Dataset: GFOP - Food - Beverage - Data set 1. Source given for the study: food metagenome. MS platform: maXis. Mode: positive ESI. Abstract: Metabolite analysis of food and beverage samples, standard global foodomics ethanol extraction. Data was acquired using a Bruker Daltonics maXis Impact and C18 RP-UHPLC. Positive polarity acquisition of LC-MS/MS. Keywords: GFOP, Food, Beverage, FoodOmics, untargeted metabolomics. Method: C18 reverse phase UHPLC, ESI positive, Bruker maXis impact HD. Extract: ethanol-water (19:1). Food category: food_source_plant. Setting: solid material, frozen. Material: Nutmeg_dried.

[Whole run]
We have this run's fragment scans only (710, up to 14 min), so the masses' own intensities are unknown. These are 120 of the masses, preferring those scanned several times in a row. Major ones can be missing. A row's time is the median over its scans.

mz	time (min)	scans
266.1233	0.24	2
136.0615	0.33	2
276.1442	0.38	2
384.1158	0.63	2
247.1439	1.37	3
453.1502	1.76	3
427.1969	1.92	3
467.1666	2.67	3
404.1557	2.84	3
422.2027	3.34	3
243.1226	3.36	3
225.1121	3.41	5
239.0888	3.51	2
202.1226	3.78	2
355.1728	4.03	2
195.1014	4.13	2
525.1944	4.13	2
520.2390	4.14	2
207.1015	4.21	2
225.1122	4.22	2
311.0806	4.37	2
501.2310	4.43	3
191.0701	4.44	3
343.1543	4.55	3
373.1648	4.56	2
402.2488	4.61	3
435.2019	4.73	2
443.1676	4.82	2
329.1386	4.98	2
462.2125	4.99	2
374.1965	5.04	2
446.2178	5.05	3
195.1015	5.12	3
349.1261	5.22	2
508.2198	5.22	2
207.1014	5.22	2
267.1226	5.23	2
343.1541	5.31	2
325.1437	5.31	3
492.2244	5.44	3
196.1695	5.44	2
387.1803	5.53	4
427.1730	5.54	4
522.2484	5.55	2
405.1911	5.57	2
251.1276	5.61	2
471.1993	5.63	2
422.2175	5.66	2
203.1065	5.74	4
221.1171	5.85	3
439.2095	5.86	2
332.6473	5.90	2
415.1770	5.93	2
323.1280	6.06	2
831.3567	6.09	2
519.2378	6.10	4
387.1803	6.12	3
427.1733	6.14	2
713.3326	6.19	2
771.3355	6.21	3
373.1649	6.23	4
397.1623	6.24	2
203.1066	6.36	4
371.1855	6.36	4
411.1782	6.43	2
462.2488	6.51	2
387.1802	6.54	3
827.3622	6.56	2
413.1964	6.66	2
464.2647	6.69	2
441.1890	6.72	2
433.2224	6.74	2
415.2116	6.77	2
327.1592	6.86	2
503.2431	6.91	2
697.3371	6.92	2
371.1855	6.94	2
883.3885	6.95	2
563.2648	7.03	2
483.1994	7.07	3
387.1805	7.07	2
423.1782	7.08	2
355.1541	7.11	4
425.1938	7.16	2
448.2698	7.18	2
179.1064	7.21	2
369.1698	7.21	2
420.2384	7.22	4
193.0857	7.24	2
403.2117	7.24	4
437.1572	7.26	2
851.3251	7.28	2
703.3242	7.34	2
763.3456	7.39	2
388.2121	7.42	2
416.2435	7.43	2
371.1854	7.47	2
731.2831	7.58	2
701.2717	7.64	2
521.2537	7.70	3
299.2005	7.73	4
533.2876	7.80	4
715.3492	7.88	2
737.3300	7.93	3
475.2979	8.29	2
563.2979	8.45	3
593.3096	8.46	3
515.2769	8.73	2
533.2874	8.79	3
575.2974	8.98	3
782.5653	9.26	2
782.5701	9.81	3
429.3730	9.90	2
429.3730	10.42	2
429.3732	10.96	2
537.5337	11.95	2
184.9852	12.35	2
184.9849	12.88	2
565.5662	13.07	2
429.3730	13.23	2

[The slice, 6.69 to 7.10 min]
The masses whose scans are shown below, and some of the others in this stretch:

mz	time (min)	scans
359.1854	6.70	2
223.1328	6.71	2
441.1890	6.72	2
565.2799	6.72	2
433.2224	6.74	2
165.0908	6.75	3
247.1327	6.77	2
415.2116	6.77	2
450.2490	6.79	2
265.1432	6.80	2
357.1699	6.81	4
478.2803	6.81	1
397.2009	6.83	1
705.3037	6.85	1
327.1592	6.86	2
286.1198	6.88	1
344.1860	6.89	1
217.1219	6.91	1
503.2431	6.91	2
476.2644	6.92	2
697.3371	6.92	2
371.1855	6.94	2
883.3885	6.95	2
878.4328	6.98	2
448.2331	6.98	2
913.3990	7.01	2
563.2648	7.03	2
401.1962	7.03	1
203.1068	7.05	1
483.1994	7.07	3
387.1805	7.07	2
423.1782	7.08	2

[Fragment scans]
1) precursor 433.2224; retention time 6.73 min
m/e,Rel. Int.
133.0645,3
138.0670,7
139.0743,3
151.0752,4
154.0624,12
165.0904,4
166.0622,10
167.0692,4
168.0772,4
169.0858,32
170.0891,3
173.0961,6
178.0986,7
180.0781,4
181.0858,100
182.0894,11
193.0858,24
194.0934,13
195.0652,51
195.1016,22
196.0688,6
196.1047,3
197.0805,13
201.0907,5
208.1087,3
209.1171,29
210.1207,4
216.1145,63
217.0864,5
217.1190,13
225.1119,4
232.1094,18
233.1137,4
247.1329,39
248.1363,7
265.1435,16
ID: [M+H]+ of 3,4-dimethyl-2,5-bis(3,4,5-trimethoxyphenyl)oxolane (C24H32O7); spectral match. COc1cc(C2OC(c3cc(OC)c(OC)c(OC)c3)C(C)C2C)cc(OC)c1OC. Compound class: Lignans, neolignans and related compounds / Furanoid lignans.
Assigned peaks: m/z 139.0743 C8H11O2+; m/z 151.0752 C9H11O2+; m/z 154.0624 C8H10O3+•; m/z 166.0622 C9H10O3+•; m/z 167.0692 C9H11O3+; m/z 169.0858 C9H13O3+; m/z 173.0961 C12H13O+; m/z 181.0858 C10H13O3+; m/z 193.0858 C11H13O3+; m/z 194.0934 C11H14O3+•; m/z 195.0652 C10H11O4+; m/z 195.1016 C11H15O3+; m/z 197.0805 C10H13O4+; m/z 201.0907 C13H13O2+; m/z 209.1171 C12H17O3+; m/z 216.1145 C14H16O2+•; m/z 217.0864 C13H13O3+; m/z 225.1119 C12H17O4+; m/z 232.1094 C14H16O3+•; m/z 247.1329 C15H19O3+ (C9H14O4 lost); m/z 265.1435 C15H21O4+ (C9H12O3 lost)

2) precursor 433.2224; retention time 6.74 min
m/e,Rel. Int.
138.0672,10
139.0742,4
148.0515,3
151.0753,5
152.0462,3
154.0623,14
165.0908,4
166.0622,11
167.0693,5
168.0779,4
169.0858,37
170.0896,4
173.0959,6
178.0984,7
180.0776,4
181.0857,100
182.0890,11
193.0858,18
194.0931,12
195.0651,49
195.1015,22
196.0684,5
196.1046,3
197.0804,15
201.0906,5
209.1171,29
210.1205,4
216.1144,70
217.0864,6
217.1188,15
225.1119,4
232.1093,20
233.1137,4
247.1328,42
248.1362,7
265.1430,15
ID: Putatively 3,4-dimethyl-2,5-bis(3,4,5-trimethoxyphenyl)oxolane (C24H32O7, [M+H]+): COc1cc(C2OC(c3cc(OC)c(OC)c(OC)c3)C(C)C2C)cc(OC)c1OC. Class: Lignans, neolignans and related compounds / Furanoid lignans.
Assigned peaks: m/z 139.0742 C8H11O2+; m/z 151.0753 C9H11O2+; m/z 154.0623 C8H10O3+•; m/z 166.0622 C9H10O3+•; m/z 167.0693 C9H11O3+; m/z 169.0858 C9H13O3+; m/z 173.0959 C12H13O+; m/z 181.0857 C10H13O3+; m/z 193.0858 C11H13O3+; m/z 194.0931 C11H14O3+•; m/z 195.0651 C10H11O4+; m/z 195.1015 C11H15O3+; m/z 197.0804 C10H13O4+; m/z 201.0906 C13H13O2+; m/z 209.1171 C12H17O3+; m/z 216.1144 C14H16O2+•; m/z 217.0864 C13H13O3+; m/z 225.1119 C12H17O4+; m/z 232.1093 C14H16O3+•; m/z 247.1328 C15H19O3+ (C9H14O4 lost); m/z 265.1430 C15H21O4+ (C9H12O3 lost)

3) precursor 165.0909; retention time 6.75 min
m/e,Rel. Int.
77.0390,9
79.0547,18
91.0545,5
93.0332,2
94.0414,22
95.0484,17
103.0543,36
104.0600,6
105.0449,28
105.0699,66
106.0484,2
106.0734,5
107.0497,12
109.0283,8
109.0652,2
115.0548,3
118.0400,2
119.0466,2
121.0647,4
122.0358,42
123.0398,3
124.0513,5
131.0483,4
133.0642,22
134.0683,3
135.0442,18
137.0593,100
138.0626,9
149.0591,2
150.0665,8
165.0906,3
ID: The ion is C10H13O2+. Confidence 1.00. Likely class: Phenols. May be an in-source fragment.
Assigned peaks: m/z 77.0390 C6H5+ (C4H8O2 lost); m/z 79.0547 C6H7+ (C4H6O2 lost); m/z 91.0545 C7H7+ (C3H6O2 lost); m/z 94.0414 C6H6O+•; m/z 95.0484 C6H7O+ (C4H6O lost); m/z 103.0543 C8H7+ (C2H6O2 lost); m/z 105.0699 C8H9+ (C2H4O2 lost); m/z 107.0497 C7H7O+ (C3H6O lost); m/z 109.0283 C6H5O2+ (C4H8 lost); m/z 122.0358 C7H6O2+•; m/z 133.0642 C9H9O+ (CH4O lost); m/z 135.0442 C8H7O2+ (C2H6 lost); m/z 137.0593 C8H9O2+ (C2H4 lost); m/z 165.0906 precursor

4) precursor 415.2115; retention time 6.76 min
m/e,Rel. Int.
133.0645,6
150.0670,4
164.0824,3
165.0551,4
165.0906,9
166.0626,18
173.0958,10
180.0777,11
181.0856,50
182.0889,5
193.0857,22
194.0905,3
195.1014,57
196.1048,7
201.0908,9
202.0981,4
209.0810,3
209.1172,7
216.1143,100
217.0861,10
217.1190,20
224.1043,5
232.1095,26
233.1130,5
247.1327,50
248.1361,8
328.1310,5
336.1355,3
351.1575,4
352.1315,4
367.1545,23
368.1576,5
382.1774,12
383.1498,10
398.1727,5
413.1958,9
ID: Appears at about the same time as scan 1, and the two masses fit one molecule, C24H32O7, as [M+H]+ there and [M+H-H2O]+ here. That would make the ion C24H31O6+.
Assigned peaks: m/z 133.0645 C9H9O+; m/z 165.0551 C9H9O3+; m/z 165.0906 C10H13O2+; m/z 166.0626 C9H10O3+•; m/z 173.0958 C12H13O+; m/z 180.0777 C10H12O3+•; m/z 181.0856 C10H13O3+; m/z 193.0857 C11H13O3+; m/z 195.1014 C11H15O3+; m/z 201.0908 C13H13O2+; m/z 209.1172 C12H17O3+; m/z 216.1143 C14H16O2+•; m/z 217.0861 C13H13O3+ (C11H18O3 lost); m/z 232.1095 C14H16O3+•; m/z 247.1327 C15H19O3+ (C9H12O3 lost); m/z 367.1545 C22H23O5+; m/z 382.1774 C23H26O5+•

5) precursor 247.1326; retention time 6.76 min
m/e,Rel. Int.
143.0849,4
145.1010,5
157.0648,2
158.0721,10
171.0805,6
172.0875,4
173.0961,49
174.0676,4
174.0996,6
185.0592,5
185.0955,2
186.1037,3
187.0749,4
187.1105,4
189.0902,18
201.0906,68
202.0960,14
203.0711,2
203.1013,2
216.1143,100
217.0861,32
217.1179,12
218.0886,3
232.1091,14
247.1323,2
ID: The ion is C15H19O3+. Confidence 1.00. Likely class: Naphthalenes.
Assigned peaks: m/z 143.0849 C11H11+ (C4H8O3 lost); m/z 145.1010 C11H13+ (C4H6O3 lost); m/z 171.0805 C12H11O+ (C3H8O2 lost); m/z 173.0961 C12H13O+ (C3H6O2 lost); m/z 185.0592 C12H9O2+; m/z 189.0902 C12H13O2+ (C3H6O lost); m/z 201.0906 C13H13O2+ (C2H6O lost); m/z 216.1143 C14H16O2+•; m/z 217.0861 C13H13O3+ (C2H6 lost); m/z 232.1091 C14H16O3+•; m/z 247.1323 precursor

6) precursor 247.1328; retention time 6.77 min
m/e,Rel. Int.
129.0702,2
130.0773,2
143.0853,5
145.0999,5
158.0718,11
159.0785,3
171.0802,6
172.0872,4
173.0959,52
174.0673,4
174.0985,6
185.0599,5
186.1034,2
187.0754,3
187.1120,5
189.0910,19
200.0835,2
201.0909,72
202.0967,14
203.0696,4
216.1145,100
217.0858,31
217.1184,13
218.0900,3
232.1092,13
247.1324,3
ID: The ion is C15H19O3+. Confidence 1.00. Likely class: Naphthalenes.
Assigned peaks: m/z 143.0853 C11H11+ (C4H8O3 lost); m/z 158.0718 C11H10O+•; m/z 171.0802 C12H11O+ (C3H8O2 lost); m/z 173.0959 C12H13O+ (C3H6O2 lost); m/z 185.0599 C12H9O2+; m/z 187.1120 C13H15O+ (C2H4O2 lost); m/z 189.0910 C12H13O2+ (C3H6O lost); m/z 201.0909 C13H13O2+ (C2H6O lost); m/z 203.0696 C12H11O3+ (C3H8 lost); m/z 216.1145 C14H16O2+•; m/z 217.0858 C13H13O3+ (C2H6 lost); m/z 232.1092 C14H16O3+•; m/z 247.1324 precursor

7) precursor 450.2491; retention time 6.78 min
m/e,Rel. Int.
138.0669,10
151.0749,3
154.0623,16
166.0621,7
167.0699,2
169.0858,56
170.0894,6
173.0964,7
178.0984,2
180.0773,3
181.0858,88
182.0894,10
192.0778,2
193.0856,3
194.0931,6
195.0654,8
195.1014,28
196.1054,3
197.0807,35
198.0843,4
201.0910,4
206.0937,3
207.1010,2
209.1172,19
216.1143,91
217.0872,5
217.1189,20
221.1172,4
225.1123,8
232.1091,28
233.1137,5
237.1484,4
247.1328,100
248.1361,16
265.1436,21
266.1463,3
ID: Comes out with scan 1, and the two masses fit one molecule, C24H32O7, as [M+H]+ there and [M+NH4]+ here. [M+NH4]+ of 3,4-dimethyl-2,5-bis(3,4,5-trimethoxyphenyl)oxolane (C24H32O7); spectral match. COc1cc(C2OC(c3cc(OC)c(OC)c(OC)c3)C(C)C2C)cc(OC)c1OC Regioisomers cannot be ruled out by MS2.
Assigned peaks: m/z 151.0749 C9H11O2+; m/z 154.0623 C8H10O3+•; m/z 167.0699 C9H11O3+; m/z 169.0858 C9H13O3+; m/z 173.0964 C12H13O+; m/z 181.0858 C10H13O3+; m/z 193.0856 C11H13O3+; m/z 195.0654 C10H11O4+; m/z 195.1014 C11H15O3+; m/z 197.0807 C10H13O4+; m/z 201.0910 C13H13O2+; m/z 207.1010 C12H15O3+; m/z 209.1172 C12H17O3+; m/z 216.1143 C14H16O2+•; m/z 221.1172 C13H17O3+; m/z 225.1123 C12H17O4+; m/z 232.1091 C14H16O3+•; m/z 237.1484 C14H21O3+; m/z 247.1328 C15H19O3+; m/z 265.1436 C15H21O4+ (C9H15NO3 lost)

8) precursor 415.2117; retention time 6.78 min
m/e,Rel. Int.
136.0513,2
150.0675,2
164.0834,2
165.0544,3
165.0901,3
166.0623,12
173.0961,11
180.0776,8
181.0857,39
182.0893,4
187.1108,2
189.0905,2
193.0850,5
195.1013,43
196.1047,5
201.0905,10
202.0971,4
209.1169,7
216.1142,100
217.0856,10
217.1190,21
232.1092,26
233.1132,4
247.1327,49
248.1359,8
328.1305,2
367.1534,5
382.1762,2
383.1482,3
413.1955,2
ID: Elutes with scan 1, and the two masses fit one molecule, C24H32O7, as [M+H]+ there and [M+H-H2O]+ here. Neutral formula C24H32O7 ([M+H-H2O]+); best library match 3,4-dimethyl-2,5-bis(3,4,5-trimethoxyphenyl)oxolane, SMILES c1(OC)cc(C2OC(c3cc(OC)c(OC)c(OC)c3)C(C)C2C)cc(OC)c1OC. Belongs to Furanoid lignans.
Assigned peaks: m/z 165.0544 C9H9O3+; m/z 166.0623 C9H10O3+•; m/z 173.0961 C12H13O+; m/z 181.0857 C10H13O3+; m/z 187.1108 C13H15O+; m/z 189.0905 C12H13O2+; m/z 195.1013 C11H15O3+; m/z 201.0905 C13H13O2+; m/z 209.1169 C12H17O3+; m/z 216.1142 C14H16O2+•; m/z 217.0856 C13H13O3+ (C11H18O3 lost); m/z 232.1092 C14H16O3+•; m/z 247.1327 C15H19O3+ (C9H12O3 lost)

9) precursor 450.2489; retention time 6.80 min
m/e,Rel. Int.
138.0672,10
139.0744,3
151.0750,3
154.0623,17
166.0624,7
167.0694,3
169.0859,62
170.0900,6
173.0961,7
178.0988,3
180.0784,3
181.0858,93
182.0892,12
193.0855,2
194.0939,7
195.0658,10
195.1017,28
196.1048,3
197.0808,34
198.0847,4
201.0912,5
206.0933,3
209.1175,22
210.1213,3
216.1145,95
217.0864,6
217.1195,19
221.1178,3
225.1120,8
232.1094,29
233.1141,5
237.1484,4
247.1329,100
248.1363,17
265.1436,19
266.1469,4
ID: Comes out with scan 1, and the two masses fit one molecule, C24H32O7, as [M+H]+ there and [M+NH4]+ here. [M+NH4]+, C24H32O7, COc1cc(C2OC(c3cc(OC)c(OC)c(OC)c3)C(C)C2C)cc(OC)c1OC, 3,4-dimethyl-2,5-bis(3,4,5-trimethoxyphenyl)oxolane [level 2]. (Lignans, neolignans and related compounds / Furanoid lignans).
Assigned peaks: m/z 138.0672 C8H10O2+•; m/z 151.0750 C9H11O2+; m/z 154.0623 C8H10O3+•; m/z 167.0694 C9H11O3+; m/z 169.0859 C9H13O3+; m/z 173.0961 C12H13O+; m/z 181.0858 C10H13O3+; m/z 193.0855 C11H13O3+; m/z 195.0658 C10H11O4+; m/z 195.1017 C11H15O3+; m/z 197.0808 C10H13O4+; m/z 201.0912 C13H13O2+; m/z 209.1175 C12H17O3+; m/z 216.1145 C14H16O2+•; m/z 217.0864 C13H13O3+; m/z 221.1178 C13H17O3+; m/z 225.1120 C12H17O4+; m/z 232.1094 C14H16O3+•; m/z 237.1484 C14H21O3+; m/z 247.1329 C15H19O3+; m/z 265.1436 C15H21O4+ (C9H15NO3 lost)

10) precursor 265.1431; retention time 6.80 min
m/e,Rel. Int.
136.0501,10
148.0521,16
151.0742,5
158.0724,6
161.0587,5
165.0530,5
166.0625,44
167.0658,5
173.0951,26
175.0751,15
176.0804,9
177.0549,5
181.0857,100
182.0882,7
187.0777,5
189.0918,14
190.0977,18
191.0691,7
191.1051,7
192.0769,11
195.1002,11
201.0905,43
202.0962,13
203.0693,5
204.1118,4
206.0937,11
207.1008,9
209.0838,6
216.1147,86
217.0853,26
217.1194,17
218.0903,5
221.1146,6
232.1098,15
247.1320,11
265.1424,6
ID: Likely formula C15H20O4 ([M+H]+, ion C15H21O4+). Confidence 0.75.
Assigned peaks: m/z 148.0521 C9H8O2+•; m/z 151.0742 C9H11O2+ (C6H10O2 lost); m/z 161.0587 C10H9O2+ (C5H12O2 lost); m/z 166.0625 C9H10O3+•; m/z 173.0951 C12H13O+ (C3H8O3 lost); m/z 175.0751 C11H11O2+ (C4H10O2 lost); m/z 177.0549 C10H9O3+ (C5H12O lost); m/z 181.0857 C10H13O3+ (C5H8O lost); m/z 190.0977 C12H14O2+•; m/z 191.0691 C11H11O3+ (C4H10O lost); m/z 192.0769 C11H12O3+•; m/z 201.0905 C13H13O2+; m/z 203.0693 C12H11O3+; m/z 206.0937 C12H14O3+•; m/z 207.1008 C12H15O3+ (C3H6O lost); m/z 216.1147 C14H16O2+•; m/z 217.0853 C13H13O3+; m/z 232.1098 C14H16O3+•; m/z 247.1320 C15H19O3+ (H2O lost); m/z 265.1424 precursor
Ranked candidates for C15H20O4 [M+H]+: 6% 5,6,7-trimethoxy-1,1-dimethyl-3,4-dihydronaphthalen-2-one, COc1cc2c(c(OC)c1OC)CCC(=O)C2(C)C; 4% COc1cc2c(c(OC)c1OC)CCC(C)CC2=O; 3% COc1cc2c(c(OC)c1OC)CCCCCC2=O; 87% none of these

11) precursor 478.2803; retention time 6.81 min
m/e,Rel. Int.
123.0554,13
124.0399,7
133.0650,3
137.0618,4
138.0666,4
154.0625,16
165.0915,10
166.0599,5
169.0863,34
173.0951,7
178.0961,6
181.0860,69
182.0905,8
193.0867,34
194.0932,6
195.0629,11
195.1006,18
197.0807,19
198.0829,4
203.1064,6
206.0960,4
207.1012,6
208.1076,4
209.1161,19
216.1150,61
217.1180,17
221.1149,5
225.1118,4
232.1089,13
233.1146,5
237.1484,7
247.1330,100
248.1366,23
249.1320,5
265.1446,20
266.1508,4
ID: Likely formula C26H36O7 ([M+NH4]+, ion C26H40NO7+). Confidence 0.91.
Assigned peaks: m/z 154.0625 C8H10O3+•; m/z 165.0915 C10H13O2+; m/z 169.0863 C9H13O3+; m/z 173.0951 C12H13O+; m/z 181.0860 C10H13O3+; m/z 195.1006 C11H15O3+; m/z 197.0807 C10H13O4+; m/z 203.1064 C13H15O2+; m/z 206.0960 C15H12N+; m/z 207.1012 C12H15O3+; m/z 209.1161 C12H17O3+; m/z 216.1150 C14H16O2+•; m/z 232.1089 C14H16O3+•; m/z 237.1484 C14H21O3+; m/z 247.1330 C15H19O3+; m/z 249.1320 C11H21O6+
Ranked candidates for C26H36O7 [M+NH4]+: 14% CCCOc1c(OC)cc(C2OC(c3cc(OC)c(OC)c(OC)c3)C(C)C2C)cc1OC (in silico); 86% none of these

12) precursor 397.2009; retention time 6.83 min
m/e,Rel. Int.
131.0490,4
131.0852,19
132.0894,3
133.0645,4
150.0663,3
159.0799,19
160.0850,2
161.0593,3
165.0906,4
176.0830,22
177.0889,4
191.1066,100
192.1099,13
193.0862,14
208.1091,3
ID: Tentative composition C24H29O5+. Confidence 0.61.
Assigned peaks: m/z 131.0490 C9H7O+; m/z 131.0852 C10H11+; m/z 133.0645 C9H9O+; m/z 159.0799 C11H11O+; m/z 165.0906 C10H13O2+; m/z 176.0830 C11H12O2+•; m/z 191.1066 C12H15O2+; m/z 193.0862 C11H13O3+

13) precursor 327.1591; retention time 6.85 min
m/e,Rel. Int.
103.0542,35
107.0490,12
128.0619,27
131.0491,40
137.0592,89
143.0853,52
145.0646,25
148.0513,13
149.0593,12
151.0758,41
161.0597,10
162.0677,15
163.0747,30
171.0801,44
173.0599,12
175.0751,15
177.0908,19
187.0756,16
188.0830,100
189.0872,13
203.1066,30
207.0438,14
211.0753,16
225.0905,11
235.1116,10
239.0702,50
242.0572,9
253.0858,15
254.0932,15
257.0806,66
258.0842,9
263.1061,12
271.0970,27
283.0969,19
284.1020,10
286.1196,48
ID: The ion is C20H23O4+. Confidence 1.00.
Assigned peaks: m/z 103.0542 C8H7+; m/z 107.0490 C7H7O+; m/z 128.0619 C10H8+•; m/z 131.0491 C9H7O+ (C11H16O3 lost); m/z 137.0592 C8H9O2+ (C12H14O2 lost); m/z 143.0853 C11H11+ (C9H12O4 lost); m/z 145.0646 C10H9O+ (C10H14O3 lost); m/z 148.0513 C9H8O2+•; m/z 149.0593 C9H9O2+ (C11H14O2 lost); m/z 151.0758 C9H11O2+ (C11H12O2 lost); m/z 161.0597 C10H9O2+ (C10H14O2 lost); m/z 162.0677 C10H10O2+•; m/z 163.0747 C10H11O2+ (C10H12O2 lost); m/z 171.0801 C12H11O+ (C8H12O3 lost); m/z 173.0599 C11H9O2+ (C9H14O2 lost); m/z 175.0751 C11H11O2+ (C9H12O2 lost); m/z 177.0908 C11H13O2+ (C9H10O2 lost); m/z 187.0756 C12H11O2+ (C8H12O2 lost); m/z 188.0830 C12H12O2+•; m/z 203.1066 C13H15O2+ (C7H8O2 lost); m/z 211.0753 C14H11O2+ (C6H12O2 lost); m/z 225.0905 C15H13O2+ (C5H10O2 lost); m/z 235.1116 C17H15O+ (C3H8O3 lost); m/z 239.0702 C15H11O3+ (C5H12O lost); m/z 253.0858 C16H13O3+ (C4H10O lost); m/z 254.0932 C16H14O3+•; m/z 257.0806 C15H13O4+ (C5H10 lost); m/z 263.1061 C18H15O2+; m/z 271.0970 C16H15O4+ (C4H8 lost); m/z 283.0969 C17H15O4+ (C3H8 lost); m/z 286.1196 C17H18O4+•

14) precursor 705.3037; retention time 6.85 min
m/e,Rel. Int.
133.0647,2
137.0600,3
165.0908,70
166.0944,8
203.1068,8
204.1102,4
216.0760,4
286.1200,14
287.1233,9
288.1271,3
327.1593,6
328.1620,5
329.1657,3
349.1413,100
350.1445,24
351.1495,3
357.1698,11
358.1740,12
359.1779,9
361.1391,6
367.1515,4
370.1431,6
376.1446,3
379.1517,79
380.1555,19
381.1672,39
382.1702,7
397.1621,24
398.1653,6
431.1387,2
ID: Tentative formulas, best first: C39H49N2O6S2+, score 0.36. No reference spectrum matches.

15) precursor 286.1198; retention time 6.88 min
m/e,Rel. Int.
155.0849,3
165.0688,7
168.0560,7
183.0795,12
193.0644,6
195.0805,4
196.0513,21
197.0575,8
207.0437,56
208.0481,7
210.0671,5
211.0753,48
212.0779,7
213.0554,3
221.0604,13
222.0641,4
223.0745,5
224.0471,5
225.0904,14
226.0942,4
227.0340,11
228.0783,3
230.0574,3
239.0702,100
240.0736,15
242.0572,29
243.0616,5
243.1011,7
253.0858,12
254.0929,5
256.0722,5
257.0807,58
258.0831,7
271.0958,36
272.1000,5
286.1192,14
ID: Tentative formulas, best first: C13H21NO4P+, score 0.41. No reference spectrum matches.

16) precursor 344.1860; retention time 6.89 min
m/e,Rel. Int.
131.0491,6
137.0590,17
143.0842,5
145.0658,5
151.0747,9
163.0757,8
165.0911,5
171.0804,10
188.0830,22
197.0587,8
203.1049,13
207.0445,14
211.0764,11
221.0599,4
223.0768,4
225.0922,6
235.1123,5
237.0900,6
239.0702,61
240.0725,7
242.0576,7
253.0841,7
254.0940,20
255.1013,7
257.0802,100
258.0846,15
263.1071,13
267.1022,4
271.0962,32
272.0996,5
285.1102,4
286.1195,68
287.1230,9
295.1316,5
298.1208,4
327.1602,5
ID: Likely formula C20H22O4 ([M+NH4]+, ion C20H26NO4+). Confidence 0.94.
Assigned peaks: m/z 131.0491 C9H7O+; m/z 137.0590 C8H9O2+; m/z 151.0747 C9H11O2+ (C11H15NO2 lost); m/z 163.0757 C10H11O2+ (C10H15NO2 lost); m/z 165.0911 C10H13O2+ (C10H13NO2 lost); m/z 171.0804 C12H11O+ (C8H15NO3 lost); m/z 188.0830 C12H12O2+•; m/z 197.0587 C13H9O2+ (C7H17NO2 lost); m/z 235.1123 C17H15O+; m/z 254.0940 C16H14O3+•; m/z 255.1013 C16H15O3+ (C4H11NO lost); m/z 257.0802 C15H13O4+ (C5H13N lost); m/z 263.1071 C18H15O2+; m/z 267.1022 C17H15O3+; m/z 271.0962 C16H15O4+ (C4H11N lost); m/z 286.1195 C17H18O4+•; m/z 295.1316 C19H19O3+
Ranked candidates for C20H22O4 [M+NH4]+: 49% Dehydrodieugenol, C=CCc1cc(OC)c(O)c(-c2cc(CC=C)cc(OC)c2O)c1; 5% C=CCc1cc(OC)c(O)cc1-c1cc(O)c(OC)cc1CC=C; 5% C=CCc1cc(OC)c(O)c(-c2cc(CC=C)c(O)c(OC)c2)c1; 3% C=CCc1cc(O)c(O)c(-c2cc(CC=C)cc(OC)c2OC)c1; 3% C=CCc1cc(-c2cc(CC=C)c(O)c(OC)c2)cc(OC)c1O; 35% none of these

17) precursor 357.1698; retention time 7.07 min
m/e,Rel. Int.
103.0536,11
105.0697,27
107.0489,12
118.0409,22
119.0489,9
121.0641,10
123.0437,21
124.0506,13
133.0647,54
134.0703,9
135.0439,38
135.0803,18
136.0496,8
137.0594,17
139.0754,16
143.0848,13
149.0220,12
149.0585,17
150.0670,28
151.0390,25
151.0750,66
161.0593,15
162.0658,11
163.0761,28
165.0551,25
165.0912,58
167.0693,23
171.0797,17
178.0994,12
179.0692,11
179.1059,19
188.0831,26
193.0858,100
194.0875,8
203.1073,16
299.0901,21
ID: The ion is C21H25O5+. Confidence 1.00.
Assigned peaks: m/z 103.0536 C8H7+; m/z 105.0697 C8H9+; m/z 107.0489 C7H7O+; m/z 118.0409 C8H6O+•; m/z 119.0489 C8H7O+; m/z 121.0641 C8H9O+; m/z 123.0437 C7H7O2+; m/z 133.0647 C9H9O+; m/z 135.0439 C8H7O2+; m/z 135.0803 C9H11O+; m/z 137.0594 C8H9O2+; m/z 139.0754 C8H11O2+; m/z 143.0848 C11H11+; m/z 150.0670 C9H10O2+•; m/z 151.0390 C8H7O3+; m/z 151.0750 C9H11O2+; m/z 161.0593 C10H9O2+ (C11H16O3 lost); m/z 163.0761 C10H11O2+ (C11H14O3 lost); m/z 165.0551 C9H9O3+ (C12H16O2 lost); m/z 165.0912 C10H13O2+ (C11H12O3 lost); m/z 167.0693 C9H11O3+ (C12H14O2 lost); m/z 171.0797 C12H11O+ (C9H14O4 lost); m/z 178.0994 C11H14O2+•; m/z 179.0692 C10H11O3+ (C11H14O2 lost); m/z 179.1059 C11H15O2+ (C10H10O3 lost); m/z 188.0831 C12H12O2+•; m/z 193.0858 C11H13O3+ (C10H12O2 lost); m/z 203.1073 C13H15O2+ (C8H10O3 lost); m/z 299.0901 C17H15O5+ (C4H10 lost)

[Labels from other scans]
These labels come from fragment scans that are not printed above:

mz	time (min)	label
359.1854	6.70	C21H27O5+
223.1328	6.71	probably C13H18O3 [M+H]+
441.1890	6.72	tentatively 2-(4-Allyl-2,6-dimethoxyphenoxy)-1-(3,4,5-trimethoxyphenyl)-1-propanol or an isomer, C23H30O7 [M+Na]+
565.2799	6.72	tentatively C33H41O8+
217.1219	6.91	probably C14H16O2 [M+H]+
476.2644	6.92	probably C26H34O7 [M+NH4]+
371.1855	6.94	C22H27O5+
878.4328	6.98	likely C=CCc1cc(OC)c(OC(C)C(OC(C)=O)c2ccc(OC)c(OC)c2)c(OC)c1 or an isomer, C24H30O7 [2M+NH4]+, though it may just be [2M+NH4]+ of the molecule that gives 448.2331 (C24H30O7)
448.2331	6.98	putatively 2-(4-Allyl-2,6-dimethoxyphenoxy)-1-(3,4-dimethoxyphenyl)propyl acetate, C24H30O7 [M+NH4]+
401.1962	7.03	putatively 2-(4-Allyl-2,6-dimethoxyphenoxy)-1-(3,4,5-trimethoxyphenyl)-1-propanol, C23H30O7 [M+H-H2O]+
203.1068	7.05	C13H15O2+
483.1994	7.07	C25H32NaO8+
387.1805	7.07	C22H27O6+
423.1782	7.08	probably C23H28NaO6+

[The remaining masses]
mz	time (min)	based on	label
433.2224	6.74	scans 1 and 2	putatively 3,4-dimethyl-2,5-bis(3,4,5-trimethoxyphenyl)oxolane, C24H32O7 [M+H]+
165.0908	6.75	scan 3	C10H13O2+
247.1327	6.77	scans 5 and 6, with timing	probably [M+H-H2O]+ of the molecule that gives 265.1432 (C15H20O4)
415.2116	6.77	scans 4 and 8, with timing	probably [M+H-H2O]+ of the molecule that gives 433.2224 (C24H32O7)
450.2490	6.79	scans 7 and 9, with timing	probably [M+NH4]+ of the molecule that gives 433.2224 (C24H32O7)
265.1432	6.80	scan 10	probably C15H20O4 [M+H]+
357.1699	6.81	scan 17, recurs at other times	C21H25O5+ (perhaps background, or a peak's tail)
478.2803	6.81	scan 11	probably C26H36O7 [M+NH4]+
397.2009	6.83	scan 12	tentatively C24H29O5+
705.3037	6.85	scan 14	unlabelled
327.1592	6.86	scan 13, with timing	probably [M+H]+ of the molecule that gives 344.1860 (C20H22O4)
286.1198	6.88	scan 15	unlabelled
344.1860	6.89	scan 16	probably C20H22O4 [M+NH4]+
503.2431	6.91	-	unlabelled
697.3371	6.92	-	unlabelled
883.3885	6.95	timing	probably [2M+Na]+ of the molecule that gives 448.2331 (C24H30O7)
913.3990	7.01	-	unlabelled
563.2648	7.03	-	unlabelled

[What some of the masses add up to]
- At 6.74 min, 3 masses probably come from one molecule, putatively 3,4-dimethyl-2,5-bis(3,4,5-trimethoxyphenyl)oxolane (C24H32O7): 433.2224 [M+H]+, 450.2490 [M+NH4]+ and 415.2116 [M+H-H2O]+.
- At 6.80 min, 2 masses probably come from one molecule, C15H20O4: 265.1432 [M+H]+ and 247.1327 [M+H-H2O]+.
- At 6.89 min, 2 masses probably come from one molecule, C20H22O4: 344.1860 [M+NH4]+ and 327.1592 [M+H]+.
- At 6.98 min, 2 masses probably come from one molecule, putatively 2-(4-Allyl-2,6-dimethoxyphenoxy)-1-(3,4-dimethoxyphenyl)propyl acetate (C24H30O7): 448.2331 [M+NH4]+ and 883.3885 [2M+Na]+.